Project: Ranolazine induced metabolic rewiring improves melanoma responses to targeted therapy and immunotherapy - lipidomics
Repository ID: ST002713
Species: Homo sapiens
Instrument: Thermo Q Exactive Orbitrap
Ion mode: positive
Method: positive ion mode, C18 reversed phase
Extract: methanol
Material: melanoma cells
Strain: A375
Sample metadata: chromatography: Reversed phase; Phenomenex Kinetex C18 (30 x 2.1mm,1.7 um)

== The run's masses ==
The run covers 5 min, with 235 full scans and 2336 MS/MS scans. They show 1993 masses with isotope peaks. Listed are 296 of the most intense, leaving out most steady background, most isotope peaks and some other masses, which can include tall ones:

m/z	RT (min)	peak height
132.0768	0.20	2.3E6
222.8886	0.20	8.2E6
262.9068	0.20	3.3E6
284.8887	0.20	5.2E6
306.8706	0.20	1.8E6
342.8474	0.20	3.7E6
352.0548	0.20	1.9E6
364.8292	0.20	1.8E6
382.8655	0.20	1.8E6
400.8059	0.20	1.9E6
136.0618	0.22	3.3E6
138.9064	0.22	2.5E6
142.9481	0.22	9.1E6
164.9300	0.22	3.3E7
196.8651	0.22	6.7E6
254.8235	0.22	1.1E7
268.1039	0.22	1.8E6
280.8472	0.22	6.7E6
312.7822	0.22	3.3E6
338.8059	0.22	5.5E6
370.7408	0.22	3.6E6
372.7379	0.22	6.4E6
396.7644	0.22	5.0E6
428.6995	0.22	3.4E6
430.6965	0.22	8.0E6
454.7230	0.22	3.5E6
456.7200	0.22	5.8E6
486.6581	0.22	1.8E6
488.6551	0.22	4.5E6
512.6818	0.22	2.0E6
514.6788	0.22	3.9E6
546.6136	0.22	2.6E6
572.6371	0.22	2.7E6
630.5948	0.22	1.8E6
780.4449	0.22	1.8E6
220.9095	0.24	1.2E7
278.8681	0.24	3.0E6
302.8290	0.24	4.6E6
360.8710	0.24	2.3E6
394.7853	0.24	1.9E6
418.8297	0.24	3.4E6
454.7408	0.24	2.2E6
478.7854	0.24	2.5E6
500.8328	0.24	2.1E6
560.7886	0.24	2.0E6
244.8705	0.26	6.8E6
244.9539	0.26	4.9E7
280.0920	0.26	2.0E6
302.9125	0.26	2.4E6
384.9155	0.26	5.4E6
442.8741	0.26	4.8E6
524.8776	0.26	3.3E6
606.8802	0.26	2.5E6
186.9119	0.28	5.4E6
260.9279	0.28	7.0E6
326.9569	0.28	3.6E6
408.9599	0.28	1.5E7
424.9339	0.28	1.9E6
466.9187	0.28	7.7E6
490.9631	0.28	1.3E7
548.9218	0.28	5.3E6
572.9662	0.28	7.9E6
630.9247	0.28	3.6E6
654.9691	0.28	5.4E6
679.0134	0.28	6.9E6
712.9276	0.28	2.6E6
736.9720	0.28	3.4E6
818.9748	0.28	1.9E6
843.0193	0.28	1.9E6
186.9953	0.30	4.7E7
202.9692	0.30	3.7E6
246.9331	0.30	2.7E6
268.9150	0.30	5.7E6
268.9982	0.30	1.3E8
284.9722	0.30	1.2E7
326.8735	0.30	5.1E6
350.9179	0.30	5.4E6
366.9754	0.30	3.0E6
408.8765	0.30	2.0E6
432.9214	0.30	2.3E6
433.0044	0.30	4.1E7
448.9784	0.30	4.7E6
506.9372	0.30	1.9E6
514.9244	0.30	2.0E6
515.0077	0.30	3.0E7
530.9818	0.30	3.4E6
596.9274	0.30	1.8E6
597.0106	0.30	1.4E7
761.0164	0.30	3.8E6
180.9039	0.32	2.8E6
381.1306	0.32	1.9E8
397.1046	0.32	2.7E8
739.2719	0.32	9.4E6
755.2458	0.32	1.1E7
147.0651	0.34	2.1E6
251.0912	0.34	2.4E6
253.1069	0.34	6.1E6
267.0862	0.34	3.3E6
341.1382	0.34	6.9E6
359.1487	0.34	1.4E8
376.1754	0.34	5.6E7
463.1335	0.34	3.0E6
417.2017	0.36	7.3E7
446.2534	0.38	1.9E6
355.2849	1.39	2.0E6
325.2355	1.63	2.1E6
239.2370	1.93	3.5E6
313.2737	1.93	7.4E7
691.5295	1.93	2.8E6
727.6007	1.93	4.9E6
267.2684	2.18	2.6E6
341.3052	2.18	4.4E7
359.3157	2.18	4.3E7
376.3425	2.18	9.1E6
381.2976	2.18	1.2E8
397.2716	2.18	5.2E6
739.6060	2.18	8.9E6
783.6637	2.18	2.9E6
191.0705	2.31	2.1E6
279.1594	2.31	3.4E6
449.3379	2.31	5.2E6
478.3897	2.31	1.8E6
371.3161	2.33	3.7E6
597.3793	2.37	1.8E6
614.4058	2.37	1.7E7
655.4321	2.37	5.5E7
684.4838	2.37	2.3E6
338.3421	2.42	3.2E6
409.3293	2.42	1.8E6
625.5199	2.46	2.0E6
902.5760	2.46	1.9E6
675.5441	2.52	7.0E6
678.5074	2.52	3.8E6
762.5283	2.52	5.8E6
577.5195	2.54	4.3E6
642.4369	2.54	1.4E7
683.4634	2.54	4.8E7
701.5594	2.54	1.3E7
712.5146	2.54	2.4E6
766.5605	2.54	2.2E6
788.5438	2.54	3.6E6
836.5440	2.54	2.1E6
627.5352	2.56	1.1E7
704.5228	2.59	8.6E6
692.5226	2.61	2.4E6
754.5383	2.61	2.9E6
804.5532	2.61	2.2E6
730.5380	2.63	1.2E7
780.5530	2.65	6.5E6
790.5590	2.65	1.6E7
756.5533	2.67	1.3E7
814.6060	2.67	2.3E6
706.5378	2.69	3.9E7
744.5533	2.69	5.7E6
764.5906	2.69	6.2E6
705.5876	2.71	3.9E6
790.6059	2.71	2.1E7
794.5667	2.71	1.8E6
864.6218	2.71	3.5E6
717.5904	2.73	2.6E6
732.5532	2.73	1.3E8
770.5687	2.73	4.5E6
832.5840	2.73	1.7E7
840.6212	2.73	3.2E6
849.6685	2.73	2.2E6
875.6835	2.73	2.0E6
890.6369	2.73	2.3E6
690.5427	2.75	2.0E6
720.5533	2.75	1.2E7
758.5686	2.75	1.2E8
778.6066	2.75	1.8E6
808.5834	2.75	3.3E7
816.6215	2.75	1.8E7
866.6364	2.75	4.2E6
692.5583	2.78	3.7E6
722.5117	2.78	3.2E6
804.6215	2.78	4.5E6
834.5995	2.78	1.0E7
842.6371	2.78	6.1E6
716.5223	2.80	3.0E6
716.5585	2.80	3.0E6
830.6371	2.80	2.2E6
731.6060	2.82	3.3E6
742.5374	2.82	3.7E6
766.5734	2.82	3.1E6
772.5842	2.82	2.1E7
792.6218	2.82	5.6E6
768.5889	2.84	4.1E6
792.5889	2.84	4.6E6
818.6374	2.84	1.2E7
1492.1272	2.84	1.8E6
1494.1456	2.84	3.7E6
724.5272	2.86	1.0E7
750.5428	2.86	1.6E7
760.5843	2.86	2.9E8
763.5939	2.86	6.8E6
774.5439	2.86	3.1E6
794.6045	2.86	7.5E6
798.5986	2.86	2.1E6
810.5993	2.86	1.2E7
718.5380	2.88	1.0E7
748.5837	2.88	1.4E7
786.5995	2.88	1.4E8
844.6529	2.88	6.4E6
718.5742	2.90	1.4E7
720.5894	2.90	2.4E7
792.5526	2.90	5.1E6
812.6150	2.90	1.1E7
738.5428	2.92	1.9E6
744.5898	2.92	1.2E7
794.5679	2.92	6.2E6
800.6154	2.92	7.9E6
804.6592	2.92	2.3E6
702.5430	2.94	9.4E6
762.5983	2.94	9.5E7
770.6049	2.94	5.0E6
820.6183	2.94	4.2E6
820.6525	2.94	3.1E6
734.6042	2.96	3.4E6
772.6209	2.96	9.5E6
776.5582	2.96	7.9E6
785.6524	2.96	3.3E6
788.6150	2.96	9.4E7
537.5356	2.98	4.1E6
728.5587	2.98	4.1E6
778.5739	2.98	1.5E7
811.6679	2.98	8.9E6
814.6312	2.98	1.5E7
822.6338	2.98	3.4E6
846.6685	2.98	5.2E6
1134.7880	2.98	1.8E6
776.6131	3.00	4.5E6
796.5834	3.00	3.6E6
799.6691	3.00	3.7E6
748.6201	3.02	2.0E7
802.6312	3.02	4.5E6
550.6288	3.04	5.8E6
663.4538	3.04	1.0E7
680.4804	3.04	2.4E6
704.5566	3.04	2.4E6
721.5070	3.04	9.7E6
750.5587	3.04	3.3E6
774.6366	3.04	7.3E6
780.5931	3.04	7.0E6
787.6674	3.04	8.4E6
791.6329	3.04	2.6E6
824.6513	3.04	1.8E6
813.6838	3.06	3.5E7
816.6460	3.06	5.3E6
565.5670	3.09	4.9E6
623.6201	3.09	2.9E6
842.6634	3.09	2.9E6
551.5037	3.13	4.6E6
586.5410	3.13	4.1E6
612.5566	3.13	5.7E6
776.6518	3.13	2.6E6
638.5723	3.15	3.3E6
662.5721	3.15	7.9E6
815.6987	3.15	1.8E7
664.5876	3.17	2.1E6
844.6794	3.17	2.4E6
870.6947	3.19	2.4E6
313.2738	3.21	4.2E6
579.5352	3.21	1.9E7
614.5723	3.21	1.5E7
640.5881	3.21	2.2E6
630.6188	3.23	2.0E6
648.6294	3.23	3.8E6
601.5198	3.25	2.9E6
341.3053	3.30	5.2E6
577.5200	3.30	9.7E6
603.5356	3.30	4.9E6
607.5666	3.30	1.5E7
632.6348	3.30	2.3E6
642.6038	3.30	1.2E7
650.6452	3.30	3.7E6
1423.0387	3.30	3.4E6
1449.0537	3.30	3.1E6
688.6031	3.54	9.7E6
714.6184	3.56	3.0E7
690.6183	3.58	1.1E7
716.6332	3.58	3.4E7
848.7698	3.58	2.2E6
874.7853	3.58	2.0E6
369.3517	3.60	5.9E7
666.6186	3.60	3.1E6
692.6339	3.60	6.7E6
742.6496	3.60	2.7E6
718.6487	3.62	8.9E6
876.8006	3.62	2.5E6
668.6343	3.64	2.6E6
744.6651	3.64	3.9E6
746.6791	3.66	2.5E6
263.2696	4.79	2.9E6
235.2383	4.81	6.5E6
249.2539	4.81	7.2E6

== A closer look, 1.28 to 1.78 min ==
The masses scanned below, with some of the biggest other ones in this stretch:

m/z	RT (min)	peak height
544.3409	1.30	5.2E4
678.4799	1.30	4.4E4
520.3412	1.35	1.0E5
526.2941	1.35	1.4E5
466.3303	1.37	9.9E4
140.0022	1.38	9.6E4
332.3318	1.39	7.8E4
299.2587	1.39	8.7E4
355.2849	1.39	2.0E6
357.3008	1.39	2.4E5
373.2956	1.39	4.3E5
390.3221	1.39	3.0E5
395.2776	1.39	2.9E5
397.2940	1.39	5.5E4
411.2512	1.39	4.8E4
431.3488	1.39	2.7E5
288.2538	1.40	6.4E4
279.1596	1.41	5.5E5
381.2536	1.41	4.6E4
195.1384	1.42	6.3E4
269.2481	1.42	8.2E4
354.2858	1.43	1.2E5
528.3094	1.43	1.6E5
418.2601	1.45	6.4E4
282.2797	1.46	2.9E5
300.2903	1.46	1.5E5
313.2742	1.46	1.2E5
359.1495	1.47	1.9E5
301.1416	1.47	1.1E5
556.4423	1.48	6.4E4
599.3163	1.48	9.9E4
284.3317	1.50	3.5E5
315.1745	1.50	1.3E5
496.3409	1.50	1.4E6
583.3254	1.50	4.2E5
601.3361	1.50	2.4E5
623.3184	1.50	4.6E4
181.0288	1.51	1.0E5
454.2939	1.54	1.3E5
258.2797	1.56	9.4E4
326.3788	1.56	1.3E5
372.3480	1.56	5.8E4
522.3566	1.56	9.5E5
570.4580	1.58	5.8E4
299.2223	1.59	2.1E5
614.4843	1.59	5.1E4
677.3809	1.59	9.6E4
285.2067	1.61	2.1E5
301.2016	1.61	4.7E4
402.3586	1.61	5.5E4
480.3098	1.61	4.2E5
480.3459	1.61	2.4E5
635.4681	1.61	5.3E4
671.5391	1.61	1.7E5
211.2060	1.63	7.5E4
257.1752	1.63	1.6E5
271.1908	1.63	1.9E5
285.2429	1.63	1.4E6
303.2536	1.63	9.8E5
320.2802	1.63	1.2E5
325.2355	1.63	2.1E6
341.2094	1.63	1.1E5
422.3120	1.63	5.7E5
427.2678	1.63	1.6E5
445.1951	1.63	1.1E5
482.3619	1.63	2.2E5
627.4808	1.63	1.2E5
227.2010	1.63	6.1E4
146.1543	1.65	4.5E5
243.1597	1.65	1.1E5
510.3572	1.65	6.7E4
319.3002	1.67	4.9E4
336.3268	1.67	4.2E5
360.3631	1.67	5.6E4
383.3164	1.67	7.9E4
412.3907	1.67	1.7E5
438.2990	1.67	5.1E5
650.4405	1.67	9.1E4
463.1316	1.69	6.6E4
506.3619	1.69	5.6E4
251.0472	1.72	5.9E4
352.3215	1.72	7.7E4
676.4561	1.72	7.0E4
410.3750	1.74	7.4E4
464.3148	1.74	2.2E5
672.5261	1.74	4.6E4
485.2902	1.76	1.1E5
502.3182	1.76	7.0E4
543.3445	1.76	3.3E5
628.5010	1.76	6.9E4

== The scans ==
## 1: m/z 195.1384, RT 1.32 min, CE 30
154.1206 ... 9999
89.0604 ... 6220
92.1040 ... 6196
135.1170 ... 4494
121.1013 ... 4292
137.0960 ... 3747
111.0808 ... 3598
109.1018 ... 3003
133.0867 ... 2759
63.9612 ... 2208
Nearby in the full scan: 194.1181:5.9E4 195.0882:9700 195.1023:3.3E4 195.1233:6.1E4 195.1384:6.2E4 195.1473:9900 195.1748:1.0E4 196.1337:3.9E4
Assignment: Likely formula C12H18O2 ([M+H]+, ion C12H19O2+). (p = 0.95) The spectrum may be mixed.
Assigned peaks:
  m/z 137.0960 C9H13O+ (loss of C3H6O)
  m/z 135.1170 C10H15+ (loss of C2H4O2)
  m/z 121.1013 C9H13+ (loss of C3H6O2)
  m/z 111.0808 C7H11O+ (loss of C5H8O)
  m/z 109.1018 C8H13+ (loss of C4H6O2)
Possible structures for C12H18O2 [M+H]+ (probability):
  C=C(C)C1CC=C(C)C(OC(C)=O)C1, p=10%
  none of these, p=90%

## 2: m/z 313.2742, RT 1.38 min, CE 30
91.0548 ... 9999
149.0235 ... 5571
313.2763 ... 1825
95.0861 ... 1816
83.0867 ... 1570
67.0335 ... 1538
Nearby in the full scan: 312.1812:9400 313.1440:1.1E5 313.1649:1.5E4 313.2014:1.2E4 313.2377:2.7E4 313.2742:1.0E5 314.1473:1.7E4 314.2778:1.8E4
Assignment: Likely formula C19H36O3 ([M+H]+, ion C19H37O3+). (p = 0.71) The spectrum may be mixed.
Assigned peaks:
  m/z 313.2763 C19H37O3+ precursor
  m/z 95.0861 C7H11+
  m/z 91.0548 C7H7+
  m/z 83.0867 C6H11+

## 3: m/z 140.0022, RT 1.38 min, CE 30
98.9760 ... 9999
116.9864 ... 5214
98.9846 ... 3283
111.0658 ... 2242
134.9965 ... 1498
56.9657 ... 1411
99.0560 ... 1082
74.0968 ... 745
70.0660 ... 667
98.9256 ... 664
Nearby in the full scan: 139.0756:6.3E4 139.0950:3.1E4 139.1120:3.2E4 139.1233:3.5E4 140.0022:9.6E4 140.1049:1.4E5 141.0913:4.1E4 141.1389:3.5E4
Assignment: No annotation. The spectrum may be mixed.

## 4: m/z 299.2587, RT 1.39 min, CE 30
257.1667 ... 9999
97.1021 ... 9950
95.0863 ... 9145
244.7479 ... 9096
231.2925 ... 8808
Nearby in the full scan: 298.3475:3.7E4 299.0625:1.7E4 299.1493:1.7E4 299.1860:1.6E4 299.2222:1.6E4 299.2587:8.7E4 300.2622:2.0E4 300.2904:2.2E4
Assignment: Ion formula probably C18H35O3+. Some main peaks are unassigned, so the spectrum may be mixed. The spectrum may be mixed.

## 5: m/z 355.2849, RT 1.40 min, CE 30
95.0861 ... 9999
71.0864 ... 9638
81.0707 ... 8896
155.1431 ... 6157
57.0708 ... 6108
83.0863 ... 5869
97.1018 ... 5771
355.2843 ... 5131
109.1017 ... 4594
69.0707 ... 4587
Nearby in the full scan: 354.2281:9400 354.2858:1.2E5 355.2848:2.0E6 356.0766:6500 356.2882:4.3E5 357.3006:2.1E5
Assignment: Composition C21H39O4+; not identified further. (p = 1.00).
Assigned peaks:
  m/z 355.2843 C21H39O4+ precursor
  m/z 155.1431 C10H19O+
  m/z 109.1017 C8H13+
  m/z 97.1018 C7H13+
  m/z 95.0861 C7H11+
  m/z 83.0863 C6H11+
  m/z 81.0707 C6H9+
  m/z 71.0864 C5H11+
  m/z 69.0707 C5H9+
  m/z 57.0708 C4H9+

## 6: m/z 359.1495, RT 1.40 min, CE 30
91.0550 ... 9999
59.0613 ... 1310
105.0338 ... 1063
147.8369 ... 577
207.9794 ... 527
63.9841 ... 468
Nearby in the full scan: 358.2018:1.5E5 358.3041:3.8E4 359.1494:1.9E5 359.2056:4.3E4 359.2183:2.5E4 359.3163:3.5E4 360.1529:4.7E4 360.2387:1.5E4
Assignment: Likely formula C20H22O6 ([M+H]+, ion C20H23O6+). (p = 0.84).
Assigned peaks:
  m/z 105.0338 C7H5O+
  m/z 91.0550 C7H7+

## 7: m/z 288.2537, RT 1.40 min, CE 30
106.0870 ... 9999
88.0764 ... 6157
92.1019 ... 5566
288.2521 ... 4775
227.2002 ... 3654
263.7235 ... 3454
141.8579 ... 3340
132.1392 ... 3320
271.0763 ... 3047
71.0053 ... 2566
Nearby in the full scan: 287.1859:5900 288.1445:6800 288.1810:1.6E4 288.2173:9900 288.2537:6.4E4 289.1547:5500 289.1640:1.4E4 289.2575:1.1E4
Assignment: [M+H]+ of C16H33NO3; a weak lead is Lauryl diethanolamide, CCCCCCCCCCCC(=O)N(CCO)CCO or something close to it.

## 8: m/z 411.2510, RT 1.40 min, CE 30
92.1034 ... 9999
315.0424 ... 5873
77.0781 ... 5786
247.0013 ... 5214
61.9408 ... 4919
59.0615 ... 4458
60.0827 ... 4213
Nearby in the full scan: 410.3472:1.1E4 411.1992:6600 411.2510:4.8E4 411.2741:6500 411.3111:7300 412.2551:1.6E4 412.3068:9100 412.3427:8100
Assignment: Composition C21H40KO5+; not identified further. Another ion of the same compound would help confirm this. Some main peaks are unassigned, so the spectrum may be mixed.

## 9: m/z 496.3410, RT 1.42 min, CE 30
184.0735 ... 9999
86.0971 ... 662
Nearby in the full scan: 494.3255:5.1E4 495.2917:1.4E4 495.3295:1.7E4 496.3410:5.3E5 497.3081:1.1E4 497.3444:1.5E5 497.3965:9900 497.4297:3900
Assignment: Composition C24H51NO7P+; not identified further. (p = 1.00). Class: Glycerophospholipids.
Assigned peaks:
  m/z 184.0735 C5H15NO4P+
  m/z 86.0971 C5H12N+

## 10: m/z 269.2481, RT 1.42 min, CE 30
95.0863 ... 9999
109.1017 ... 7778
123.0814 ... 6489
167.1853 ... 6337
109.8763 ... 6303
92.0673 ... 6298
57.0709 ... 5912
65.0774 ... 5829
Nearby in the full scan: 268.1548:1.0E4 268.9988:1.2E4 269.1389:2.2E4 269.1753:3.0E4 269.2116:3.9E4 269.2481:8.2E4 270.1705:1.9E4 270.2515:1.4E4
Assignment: Ion formula probably C17H33O2+. (p = 0.68) The spectrum may be mixed.
Assigned peaks:
  m/z 123.0814 C8H11O+
  m/z 109.1017 C8H13+
  m/z 95.0863 C7H11+
  m/z 57.0709 C4H9+
Possible structures for C17H32O2 [M+H]+ (probability):
  2,4-Heptadecanedione, CCCCCCCCCCCCCC(=O)CC(C)=O, p=18%
  CCOC(OCC)C1CC2CC(C(C)C)C1CC2C, p=7%
  8Z-Pentadecenyl acetate, CCCCCCC=CCCCCCCCOC(C)=O, p=6%
  CC(C)CC(C)C1CCC(C)C1CCC(C)OC=O, p=6%
  [(Z)-pentadec-7-enyl] acetate, CCCCCCCC=CCCCCCCOC(C)=O, p=4%
  none of these, p=59%

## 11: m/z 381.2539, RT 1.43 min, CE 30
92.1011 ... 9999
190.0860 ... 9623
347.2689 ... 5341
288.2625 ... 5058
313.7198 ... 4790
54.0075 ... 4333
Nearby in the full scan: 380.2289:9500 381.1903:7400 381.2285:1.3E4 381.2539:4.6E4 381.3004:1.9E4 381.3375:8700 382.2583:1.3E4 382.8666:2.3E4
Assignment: Ion formula probably C24H33N2O2+. This scan alone may not settle the call. Some main peaks are unassigned, so the spectrum may be mixed. The spectrum may be mixed.

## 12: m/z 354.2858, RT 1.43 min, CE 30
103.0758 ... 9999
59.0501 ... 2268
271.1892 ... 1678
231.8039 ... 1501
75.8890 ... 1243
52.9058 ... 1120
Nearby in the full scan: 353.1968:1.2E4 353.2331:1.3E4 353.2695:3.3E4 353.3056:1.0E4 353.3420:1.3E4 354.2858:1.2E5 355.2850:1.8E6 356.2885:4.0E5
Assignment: Ion formula probably C17H40NO6+. This scan alone may not settle the call. (p = 0.69).
Assigned peaks:
  m/z 103.0758 C5H11O2+
  m/z 59.0501 C3H7O+
Possible structures for C17H36O6 [M+NH4]+ (probability):
  CCCCCCOCCOCCOCCOCCOCCOC, p=14%
  none of these, p=86%

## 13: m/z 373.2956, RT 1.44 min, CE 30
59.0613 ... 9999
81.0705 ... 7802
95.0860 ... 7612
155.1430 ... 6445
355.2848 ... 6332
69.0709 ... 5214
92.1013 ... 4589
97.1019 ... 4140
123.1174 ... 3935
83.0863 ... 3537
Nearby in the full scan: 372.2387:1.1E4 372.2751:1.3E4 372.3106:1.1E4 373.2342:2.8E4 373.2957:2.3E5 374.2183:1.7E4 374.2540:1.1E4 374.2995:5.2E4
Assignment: Comes out with scan 8, and the two masses fit one molecule, C21H40O5, as [M+K]+ there and [M+H]+ here. The ion is then C21H41O5+.
Assigned peaks:
  m/z 155.1430 C10H19O+
  m/z 123.1174 C9H15+
  m/z 97.1019 C7H13+
  m/z 95.0860 C7H11+
  m/z 83.0863 C6H11+
  m/z 81.0705 C6H9+
  m/z 69.0709 C5H9+

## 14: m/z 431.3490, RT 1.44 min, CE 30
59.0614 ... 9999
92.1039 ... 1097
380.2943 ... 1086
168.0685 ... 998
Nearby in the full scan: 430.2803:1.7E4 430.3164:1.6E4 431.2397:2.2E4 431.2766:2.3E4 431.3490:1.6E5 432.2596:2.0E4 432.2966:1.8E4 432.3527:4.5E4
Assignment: Ion formula probably C23H47N2O5+. Another ion of the same compound would help confirm this. (p = 0.54).
Assigned peaks:
  m/z 380.2943 C23H40O4+•
  m/z 59.0614 C2H7N2+

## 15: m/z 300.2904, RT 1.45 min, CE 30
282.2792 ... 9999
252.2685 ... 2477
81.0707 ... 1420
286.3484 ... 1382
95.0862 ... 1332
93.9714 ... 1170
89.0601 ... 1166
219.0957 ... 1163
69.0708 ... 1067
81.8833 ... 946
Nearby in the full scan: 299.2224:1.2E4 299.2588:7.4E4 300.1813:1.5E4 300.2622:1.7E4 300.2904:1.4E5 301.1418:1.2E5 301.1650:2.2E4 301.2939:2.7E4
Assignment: Composition C18H38NO2+; not identified further.

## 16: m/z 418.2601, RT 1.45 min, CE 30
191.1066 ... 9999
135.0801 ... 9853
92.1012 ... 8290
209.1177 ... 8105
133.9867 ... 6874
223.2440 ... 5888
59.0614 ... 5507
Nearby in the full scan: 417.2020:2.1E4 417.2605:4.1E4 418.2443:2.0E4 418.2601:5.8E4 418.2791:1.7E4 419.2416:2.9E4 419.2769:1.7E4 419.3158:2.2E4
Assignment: Ion formula probably C24H36NO5+. This scan alone may not settle the call.

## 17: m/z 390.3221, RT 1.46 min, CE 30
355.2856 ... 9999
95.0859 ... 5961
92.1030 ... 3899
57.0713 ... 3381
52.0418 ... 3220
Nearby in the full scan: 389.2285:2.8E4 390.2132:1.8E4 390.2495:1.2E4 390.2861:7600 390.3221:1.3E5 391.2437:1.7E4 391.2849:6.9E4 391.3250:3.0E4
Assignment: Appears at about the same time as scan 8, and the two masses fit one molecule, C21H40O5, as [M+K]+ there and [M+NH4]+ here. The ion is then C21H44NO5+.
Assigned peaks:
  m/z 355.2856 C21H39O4+ (loss of H2O + NH3)
  m/z 95.0859 C7H11+

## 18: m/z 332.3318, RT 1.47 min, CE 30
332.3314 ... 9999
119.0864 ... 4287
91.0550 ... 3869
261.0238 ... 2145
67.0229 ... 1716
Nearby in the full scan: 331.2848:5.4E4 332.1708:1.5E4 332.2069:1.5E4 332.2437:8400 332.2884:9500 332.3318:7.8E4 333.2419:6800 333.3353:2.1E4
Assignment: Ion formula probably C23H42N+. (p = 0.83).
Assigned peaks:
  m/z 332.3314 C23H42N+ precursor
  m/z 119.0864 C9H11+
  m/z 91.0550 C7H7+
Possible structures (probability):
  dodecyl-[(4-ethylphenyl)methyl]-dimethylazanium, CCCCCCCCCCCC[N+](C)(C)Cc1ccc(CC)cc1 as [M]+, p=8%
  17-phenylheptadecan-1-amine, NCCCCCCCCCCCCCCCCCc1ccccc1 as [M+H]+, p=5%
  Benzyl-dimethyl-tetradecylammonium, CCCCCCCCCCCCCC[N+](C)(C)Cc1ccccc1 as [M]+, p=4%
  none of these, p=83%

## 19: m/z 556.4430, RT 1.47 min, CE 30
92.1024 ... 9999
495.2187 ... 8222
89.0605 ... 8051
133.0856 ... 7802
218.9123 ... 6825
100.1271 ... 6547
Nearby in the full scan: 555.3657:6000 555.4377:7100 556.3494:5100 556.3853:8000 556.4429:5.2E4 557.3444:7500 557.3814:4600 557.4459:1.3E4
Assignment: Ion formula probably C28H62NO9+. Some main peaks are unassigned, so the spectrum may be mixed.

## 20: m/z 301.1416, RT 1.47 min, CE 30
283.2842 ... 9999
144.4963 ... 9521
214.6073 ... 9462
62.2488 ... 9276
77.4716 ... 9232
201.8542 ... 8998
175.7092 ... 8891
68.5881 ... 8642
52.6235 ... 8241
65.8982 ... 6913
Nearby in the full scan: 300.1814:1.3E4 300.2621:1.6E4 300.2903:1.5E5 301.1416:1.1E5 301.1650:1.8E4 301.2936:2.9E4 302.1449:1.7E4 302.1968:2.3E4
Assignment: Composition C16H22NaO4+; not identified further. Another ion of the same compound would help confirm this. Some main peaks are unassigned, so the spectrum may be mixed.

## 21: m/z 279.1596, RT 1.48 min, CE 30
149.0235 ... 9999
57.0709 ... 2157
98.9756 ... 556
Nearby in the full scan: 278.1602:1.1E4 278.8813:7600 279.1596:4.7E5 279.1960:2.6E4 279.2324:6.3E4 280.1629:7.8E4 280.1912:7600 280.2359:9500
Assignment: [M+H]+ of C16H22O4; best candidate, uncertain: MEHP, CCCCC(CC)COC(=O)c1ccccc1C(=O)O. (p = 0.54).
Assigned peaks:
  m/z 149.0235 C8H5O3+
  m/z 57.0709 C4H9+
Possible structures for C16H22O4 [M+H]+ (probability):
  MEHP, CCCCC(CC)COC(=O)c1ccccc1C(=O)O, p=54%
  Dibutyl phthalate, CCCCOC(=O)c1ccccc1C(=O)OCCCC, p=8%
  Octyl hydrogen phthalate, CCCCCCCCOC(=O)c1ccccc1C(=O)O, p=6%
  Diisobutyl phthalate, CC(C)COC(=O)c1ccccc1C(=O)OCC(C)C, p=4%
  none of these, p=28%

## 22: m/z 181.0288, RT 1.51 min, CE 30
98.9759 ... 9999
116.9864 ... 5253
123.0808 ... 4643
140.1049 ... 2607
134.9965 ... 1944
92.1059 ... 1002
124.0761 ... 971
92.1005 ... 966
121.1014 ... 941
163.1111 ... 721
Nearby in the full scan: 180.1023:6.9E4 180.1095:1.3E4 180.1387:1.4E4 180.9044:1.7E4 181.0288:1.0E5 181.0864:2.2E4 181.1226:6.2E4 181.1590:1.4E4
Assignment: Probably not a sample metabolite as such: calcium adduct ion, CaC6H9N2O2+. (p = 0.53) The spectrum may be mixed.

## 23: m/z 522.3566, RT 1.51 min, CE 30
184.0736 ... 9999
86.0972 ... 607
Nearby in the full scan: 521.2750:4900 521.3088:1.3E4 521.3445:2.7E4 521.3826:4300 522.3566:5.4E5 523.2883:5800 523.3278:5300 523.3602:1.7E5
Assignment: Composition C26H53NO7P+; not identified further. (p = 1.00).
Assigned peaks:
  m/z 184.0736 C5H15NO4P+
  m/z 86.0972 C5H12N+

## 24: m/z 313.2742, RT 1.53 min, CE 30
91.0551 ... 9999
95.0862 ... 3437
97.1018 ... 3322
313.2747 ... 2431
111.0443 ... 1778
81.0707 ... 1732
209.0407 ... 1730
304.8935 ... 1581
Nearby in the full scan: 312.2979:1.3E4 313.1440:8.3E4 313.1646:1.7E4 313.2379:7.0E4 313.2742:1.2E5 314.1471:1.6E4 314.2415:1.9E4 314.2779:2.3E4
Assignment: Ion formula probably C19H37O3+. Possibly formed in the source. (p = 0.88) The spectrum may be mixed.
Assigned peaks:
  m/z 313.2747 C19H37O3+ precursor
  m/z 111.0443 C6H7O2+
  m/z 97.1018 C7H13+
  m/z 95.0862 C7H11+
  m/z 91.0551 C7H7+
  m/z 81.0707 C6H9+

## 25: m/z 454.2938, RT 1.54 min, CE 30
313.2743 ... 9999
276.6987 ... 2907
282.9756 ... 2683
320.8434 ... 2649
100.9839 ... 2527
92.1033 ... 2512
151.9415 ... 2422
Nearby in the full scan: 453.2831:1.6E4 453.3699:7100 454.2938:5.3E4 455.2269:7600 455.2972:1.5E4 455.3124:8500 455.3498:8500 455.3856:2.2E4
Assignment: [M+H]+ of LPE 16:0, C21H44NO7P (rule-based lipid annotation).
Assigned peaks:
  m/z 313.2743 C19H37O3+

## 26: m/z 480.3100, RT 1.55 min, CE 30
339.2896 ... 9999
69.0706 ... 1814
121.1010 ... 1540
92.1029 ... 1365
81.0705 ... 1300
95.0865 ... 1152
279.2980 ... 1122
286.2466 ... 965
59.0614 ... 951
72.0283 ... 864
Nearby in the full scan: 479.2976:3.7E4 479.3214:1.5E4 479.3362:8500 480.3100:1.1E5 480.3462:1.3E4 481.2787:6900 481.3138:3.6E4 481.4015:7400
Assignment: lysophosphatidylethanolamine; LPE 18:1; C23H46NO7P; [M+H]+. The chain is known only by its carbons and double bonds.
Assigned peaks:
  m/z 121.1010 C9H13+
  m/z 95.0865 C7H11+
  m/z 81.0705 C6H9+
  m/z 69.0706 C5H9+

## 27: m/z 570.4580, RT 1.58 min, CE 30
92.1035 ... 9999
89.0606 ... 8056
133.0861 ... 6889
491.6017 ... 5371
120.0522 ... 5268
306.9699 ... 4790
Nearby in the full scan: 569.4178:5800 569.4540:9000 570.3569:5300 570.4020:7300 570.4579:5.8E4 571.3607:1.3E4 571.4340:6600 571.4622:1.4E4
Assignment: Ion formula probably C29H64NO9+. Some main peaks are unassigned, so the spectrum may be mixed.

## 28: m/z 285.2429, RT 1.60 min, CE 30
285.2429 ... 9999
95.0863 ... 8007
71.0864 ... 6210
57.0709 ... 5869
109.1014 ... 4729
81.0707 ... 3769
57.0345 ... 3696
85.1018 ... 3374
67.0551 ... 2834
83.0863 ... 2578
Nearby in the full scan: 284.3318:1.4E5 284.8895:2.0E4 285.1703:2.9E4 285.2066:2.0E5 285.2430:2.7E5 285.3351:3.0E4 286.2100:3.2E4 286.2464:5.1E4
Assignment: Composition C17H33O3+; not identified further. (p = 1.00).
Assigned peaks:
  m/z 285.2429 C17H33O3+ precursor
  m/z 109.1014 C8H13+
  m/z 95.0863 C7H11+
  m/z 85.1018 C6H13+
  m/z 83.0863 C6H11+
  m/z 81.0707 C6H9+
  m/z 71.0864 C5H11+
  m/z 67.0551 C5H7+
  m/z 57.0709 C4H9+
  m/z 57.0345 C3H5O+

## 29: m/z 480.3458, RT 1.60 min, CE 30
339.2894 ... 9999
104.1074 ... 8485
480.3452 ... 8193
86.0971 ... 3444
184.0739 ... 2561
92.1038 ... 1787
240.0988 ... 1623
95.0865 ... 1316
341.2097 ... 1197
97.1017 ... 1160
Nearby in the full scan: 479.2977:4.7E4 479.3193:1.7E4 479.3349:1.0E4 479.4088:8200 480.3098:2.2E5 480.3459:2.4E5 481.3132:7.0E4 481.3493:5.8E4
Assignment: Composition C24H51NO6P+; not identified further. (p = 1.00).
Assigned peaks:
  m/z 480.3452 C24H51NO6P+ precursor
  m/z 341.2097 C15H34O6P+
  m/z 184.0739 C5H15NO4P+
  m/z 104.1074 C5H14NO+
  m/z 97.1017 C7H13+
  m/z 95.0865 C7H11+
  m/z 86.0971 C5H12N+

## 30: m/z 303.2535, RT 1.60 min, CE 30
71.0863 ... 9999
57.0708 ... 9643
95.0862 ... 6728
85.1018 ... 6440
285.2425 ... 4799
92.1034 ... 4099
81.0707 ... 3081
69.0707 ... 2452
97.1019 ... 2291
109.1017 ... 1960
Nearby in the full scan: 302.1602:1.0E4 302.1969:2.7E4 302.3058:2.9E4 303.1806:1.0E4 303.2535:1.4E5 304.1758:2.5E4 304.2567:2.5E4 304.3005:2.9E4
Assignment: C17H34O4, seen as [M+H]+: MG 14:0.
Assigned peaks:
  m/z 109.1017 C8H13+
  m/z 97.1019 C7H13+
  m/z 95.0862 C7H11+
  m/z 85.1018 C6H13+
  m/z 81.0707 C6H9+
  m/z 71.0863 C5H11+
  m/z 69.0707 C5H9+
  m/z 57.0708 C4H9+

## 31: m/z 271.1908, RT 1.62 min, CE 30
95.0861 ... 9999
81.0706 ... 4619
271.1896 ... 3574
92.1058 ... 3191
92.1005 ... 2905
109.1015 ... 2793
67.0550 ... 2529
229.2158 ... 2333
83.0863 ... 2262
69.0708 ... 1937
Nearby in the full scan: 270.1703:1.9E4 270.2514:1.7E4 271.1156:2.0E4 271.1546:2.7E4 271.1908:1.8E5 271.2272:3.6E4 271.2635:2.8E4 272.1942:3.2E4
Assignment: Composition C15H27O4+; not identified further. (p = 0.99).
Assigned peaks:
  m/z 271.1896 C15H27O4+ precursor
  m/z 109.1015 C8H13+
  m/z 95.0861 C7H11+
  m/z 83.0863 C6H11+
  m/z 81.0706 C6H9+
  m/z 69.0708 C5H9+
  m/z 67.0550 C5H7+

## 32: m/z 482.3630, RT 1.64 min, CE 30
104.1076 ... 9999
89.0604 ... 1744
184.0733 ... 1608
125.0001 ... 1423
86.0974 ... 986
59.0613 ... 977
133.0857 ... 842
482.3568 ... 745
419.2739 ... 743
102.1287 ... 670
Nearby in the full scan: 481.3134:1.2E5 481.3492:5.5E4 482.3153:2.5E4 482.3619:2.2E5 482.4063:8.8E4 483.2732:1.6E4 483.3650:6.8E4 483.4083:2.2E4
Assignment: Tentatively the lipid LPC O-16:0 (C24H52NO6P, [M+H]+). (p = 0.65).
Assigned peaks:
  m/z 125.0001 C2H6O4P+
  m/z 104.1076 C5H14NO+
  m/z 102.1287 C6H16N+
  m/z 86.0974 C5H12N+

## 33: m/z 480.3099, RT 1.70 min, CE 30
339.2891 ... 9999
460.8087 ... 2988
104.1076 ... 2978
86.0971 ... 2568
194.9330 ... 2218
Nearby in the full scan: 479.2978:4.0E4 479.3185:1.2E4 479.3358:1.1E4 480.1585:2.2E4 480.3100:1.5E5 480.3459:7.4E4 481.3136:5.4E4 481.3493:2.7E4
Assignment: [M+H]+ of LPE 18:1, C23H46NO7P (rule-based lipid annotation).

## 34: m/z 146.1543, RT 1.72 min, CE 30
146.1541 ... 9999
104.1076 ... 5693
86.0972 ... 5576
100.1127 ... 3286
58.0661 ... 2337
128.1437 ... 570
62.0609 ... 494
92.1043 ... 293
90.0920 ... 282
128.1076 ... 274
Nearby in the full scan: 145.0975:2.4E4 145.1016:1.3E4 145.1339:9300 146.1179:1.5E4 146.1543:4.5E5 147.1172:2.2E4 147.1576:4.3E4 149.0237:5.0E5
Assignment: Likely formula C8H19NO ([M+H]+, ion C8H20NO+). (p = 0.90).
Assigned peaks:
  m/z 146.1541 C8H20NO+ precursor
  m/z 128.1437 C8H18N+ (loss of H2O)
  m/z 104.1076 C5H14NO+ (loss of C3H6)
  m/z 100.1127 C6H14N+ (loss of C2H6O)
  m/z 90.0920 C4H12NO+ (loss of C4H8)
  m/z 86.0972 C5H12N+ (loss of C3H8O)
  m/z 62.0609 C2H8NO+ (loss of C6H12)
  m/z 58.0661 C3H8N+ (loss of C5H12O)
Possible structures for C8H19NO [M+H]+ (probability):
  N-ethyl-N-propylpropan-1-amine oxide, CCC[N+]([O-])(CC)CCC, p=31%
  CCCC[N+](C)([O-])CCC (in silico), p=6%
  none of these, p=63%

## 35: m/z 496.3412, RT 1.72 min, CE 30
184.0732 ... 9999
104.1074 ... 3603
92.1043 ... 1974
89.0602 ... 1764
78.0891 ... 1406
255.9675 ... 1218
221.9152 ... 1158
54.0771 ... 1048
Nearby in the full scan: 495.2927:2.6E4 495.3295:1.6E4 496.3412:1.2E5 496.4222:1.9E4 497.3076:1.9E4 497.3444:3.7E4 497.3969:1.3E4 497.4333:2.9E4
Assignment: Fragments are those of a lysophosphatidylcholine. Mass fits LPC 16:0, C24H50NO7P, as [M+H]+. Branching and the place of the chain on the backbone are not determined.
Assigned peaks:
  m/z 104.1074 C5H14NO+

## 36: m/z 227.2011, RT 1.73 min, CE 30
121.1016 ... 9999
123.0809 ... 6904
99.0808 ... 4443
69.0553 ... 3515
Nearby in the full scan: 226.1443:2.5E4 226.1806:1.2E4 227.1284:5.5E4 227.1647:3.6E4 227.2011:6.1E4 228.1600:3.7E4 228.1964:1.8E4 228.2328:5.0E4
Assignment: Composition C14H27O2+; not identified further. (p = 0.91).
Assigned peaks:
  m/z 123.0809 C8H11O+
  m/z 121.1016 C9H13+
  m/z 99.0808 C6H11O+

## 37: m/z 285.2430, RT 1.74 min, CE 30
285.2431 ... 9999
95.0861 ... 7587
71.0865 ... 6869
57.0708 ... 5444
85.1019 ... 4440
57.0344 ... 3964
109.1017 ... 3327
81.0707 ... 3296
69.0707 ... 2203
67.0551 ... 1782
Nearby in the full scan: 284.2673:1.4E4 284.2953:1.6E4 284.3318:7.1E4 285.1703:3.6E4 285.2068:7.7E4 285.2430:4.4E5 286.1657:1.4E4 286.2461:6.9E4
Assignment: Elutes with scan 30, and the two masses fit one molecule, C17H34O4, as [M+H]+ there and [M+H-H2O]+ here. So this ion is probably C17H33O3+.
Assigned peaks:
  m/z 285.2431 C17H33O3+ precursor
  m/z 109.1017 C8H13+
  m/z 95.0861 C7H11+
  m/z 85.1019 C6H13+
  m/z 81.0707 C6H9+
  m/z 71.0865 C5H11+
  m/z 69.0707 C5H9+
  m/z 67.0551 C5H7+
  m/z 57.0708 C4H9+
  m/z 57.0344 C3H5O+

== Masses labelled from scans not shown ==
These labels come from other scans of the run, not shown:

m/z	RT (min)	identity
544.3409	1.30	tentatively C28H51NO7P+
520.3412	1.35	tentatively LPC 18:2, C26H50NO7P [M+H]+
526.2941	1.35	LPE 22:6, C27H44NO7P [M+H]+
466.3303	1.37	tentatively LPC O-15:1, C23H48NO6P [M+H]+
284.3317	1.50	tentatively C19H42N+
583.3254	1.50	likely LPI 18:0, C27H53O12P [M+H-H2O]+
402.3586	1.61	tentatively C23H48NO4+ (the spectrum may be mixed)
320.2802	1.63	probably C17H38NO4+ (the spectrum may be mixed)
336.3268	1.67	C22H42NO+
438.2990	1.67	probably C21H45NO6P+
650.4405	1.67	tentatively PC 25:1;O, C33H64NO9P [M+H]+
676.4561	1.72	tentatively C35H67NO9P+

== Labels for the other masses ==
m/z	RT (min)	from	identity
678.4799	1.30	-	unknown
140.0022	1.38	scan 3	unknown
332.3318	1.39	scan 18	tentatively C23H42N+
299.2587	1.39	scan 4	tentatively C18H35O3+ (the spectrum may be mixed)
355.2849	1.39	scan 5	C21H39O4+
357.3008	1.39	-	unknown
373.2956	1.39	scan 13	C21H41O5+, which with 395.2776 and 411.2512 fits [M+H]+ of C21H40O5
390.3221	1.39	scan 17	C21H44NO5+
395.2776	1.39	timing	probably [M+Na]+ of the molecule that gives 373.2956 (C21H40O5)
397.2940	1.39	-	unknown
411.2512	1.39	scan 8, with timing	probably [M+K]+ of the molecule that gives 373.2956 (C21H40O5)
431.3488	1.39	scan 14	tentatively C23H47N2O5+
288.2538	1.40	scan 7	tentatively Lauryl diethanolamide or an isomer, C16H33NO3 [M+H]+, usually a lab contaminant
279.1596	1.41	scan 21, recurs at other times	tentatively MEHP, C16H22O4 [M+H]+, usually a lab contaminant (perhaps background, or a peak's tail)
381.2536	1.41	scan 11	tentatively C24H33N2O2+ (the spectrum may be mixed)
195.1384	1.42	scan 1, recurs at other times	probably C12H18O2 [M+H]+ (the spectrum may be mixed) (perhaps background, or a peak's tail)
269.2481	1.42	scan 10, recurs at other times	tentatively C17H33O2+ (the spectrum may be mixed) (perhaps background, or a peak's tail)
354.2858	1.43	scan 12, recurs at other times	tentatively C17H40NO6+ (perhaps background, or a peak's tail)
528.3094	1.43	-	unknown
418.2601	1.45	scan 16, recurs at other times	tentatively C24H36NO5+ (perhaps background, or a peak's tail)
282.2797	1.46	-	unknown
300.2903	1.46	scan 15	probably C18H38NO2+
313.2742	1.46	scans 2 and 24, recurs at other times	probably C19H36O3 [M+H]+ (the spectrum may be mixed) (perhaps background, or a peak's tail)
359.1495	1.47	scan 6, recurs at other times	probably C20H22O6 [M+H]+ (perhaps background, or a peak's tail)
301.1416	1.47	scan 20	probably C16H22NaO4+ (the spectrum may be mixed)
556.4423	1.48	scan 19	tentatively C28H62NO9+ (the spectrum may be mixed)
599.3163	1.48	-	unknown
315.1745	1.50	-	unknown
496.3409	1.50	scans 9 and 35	LPC 16:0, C24H50NO7P [M+H]+
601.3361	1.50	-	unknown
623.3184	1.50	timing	probably [M+Na]+ of the molecule that gives 583.3254 (likely LPI 18:0)
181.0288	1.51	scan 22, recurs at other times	probably a calcium adduct ion (perhaps background, or a peak's tail)
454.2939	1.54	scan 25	LPE 16:0, C21H44NO7P [M+H]+
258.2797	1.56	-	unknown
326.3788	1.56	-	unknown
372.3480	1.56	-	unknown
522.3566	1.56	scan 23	C26H53NO7P+
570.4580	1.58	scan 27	tentatively C29H64NO9+ (the spectrum may be mixed)
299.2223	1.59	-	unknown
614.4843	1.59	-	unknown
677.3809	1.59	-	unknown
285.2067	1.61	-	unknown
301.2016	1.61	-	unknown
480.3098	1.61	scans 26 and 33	LPE 18:1, C23H46NO7P [M+H]+
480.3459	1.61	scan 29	C24H51NO6P+
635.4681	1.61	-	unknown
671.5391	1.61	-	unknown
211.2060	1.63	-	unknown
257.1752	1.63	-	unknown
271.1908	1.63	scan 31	C15H27O4+
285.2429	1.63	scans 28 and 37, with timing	probably [M+H-H2O]+ of the molecule that gives 303.2536 (putatively MG 14:0)
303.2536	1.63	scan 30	putatively MG 14:0, C17H34O4 [M+H]+
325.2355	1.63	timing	probably [M+Na]+ of the molecule that gives 303.2536 (putatively MG 14:0)
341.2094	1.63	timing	probably [M+K]+ of the molecule that gives 303.2536 (putatively MG 14:0)
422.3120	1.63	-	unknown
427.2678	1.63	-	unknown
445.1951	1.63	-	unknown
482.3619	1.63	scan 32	tentatively LPC O-16:0, C24H52NO6P [M+H]+
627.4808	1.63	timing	probably [2M+Na]+ of the molecule that gives 303.2536 (putatively MG 14:0)
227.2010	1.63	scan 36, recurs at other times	C14H27O2+ (perhaps background, or a peak's tail)
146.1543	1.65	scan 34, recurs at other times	probably C8H19NO [M+H]+ (perhaps background, or a peak's tail)
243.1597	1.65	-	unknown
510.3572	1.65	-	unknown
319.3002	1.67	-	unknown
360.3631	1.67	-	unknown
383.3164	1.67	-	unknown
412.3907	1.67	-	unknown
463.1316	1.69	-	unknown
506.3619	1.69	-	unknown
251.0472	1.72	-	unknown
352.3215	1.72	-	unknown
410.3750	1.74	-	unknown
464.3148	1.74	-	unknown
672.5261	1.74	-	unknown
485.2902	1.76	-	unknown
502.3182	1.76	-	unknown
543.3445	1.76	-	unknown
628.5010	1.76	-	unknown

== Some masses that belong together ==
- At 1.39 min, 3 masses probably come from one molecule, C21H40O5: 373.2956 [M+H]+, 395.2776 [M+Na]+ and 411.2512 [M+K]+.
- At 1.50 min, 2 masses probably come from one molecule, likely LPI 18:0 (C27H53O12P): 583.3254 [M+H-H2O]+ and 623.3184 [M+Na]+.
- At 1.63 min, 5 masses probably come from one molecule, putatively MG 14:0 (C17H34O4): 303.2536 [M+H]+, 325.2355 [M+Na]+, 341.2094 [M+K]+, 285.2429 [M+H-H2O]+ and 627.4808 [2M+Na]+.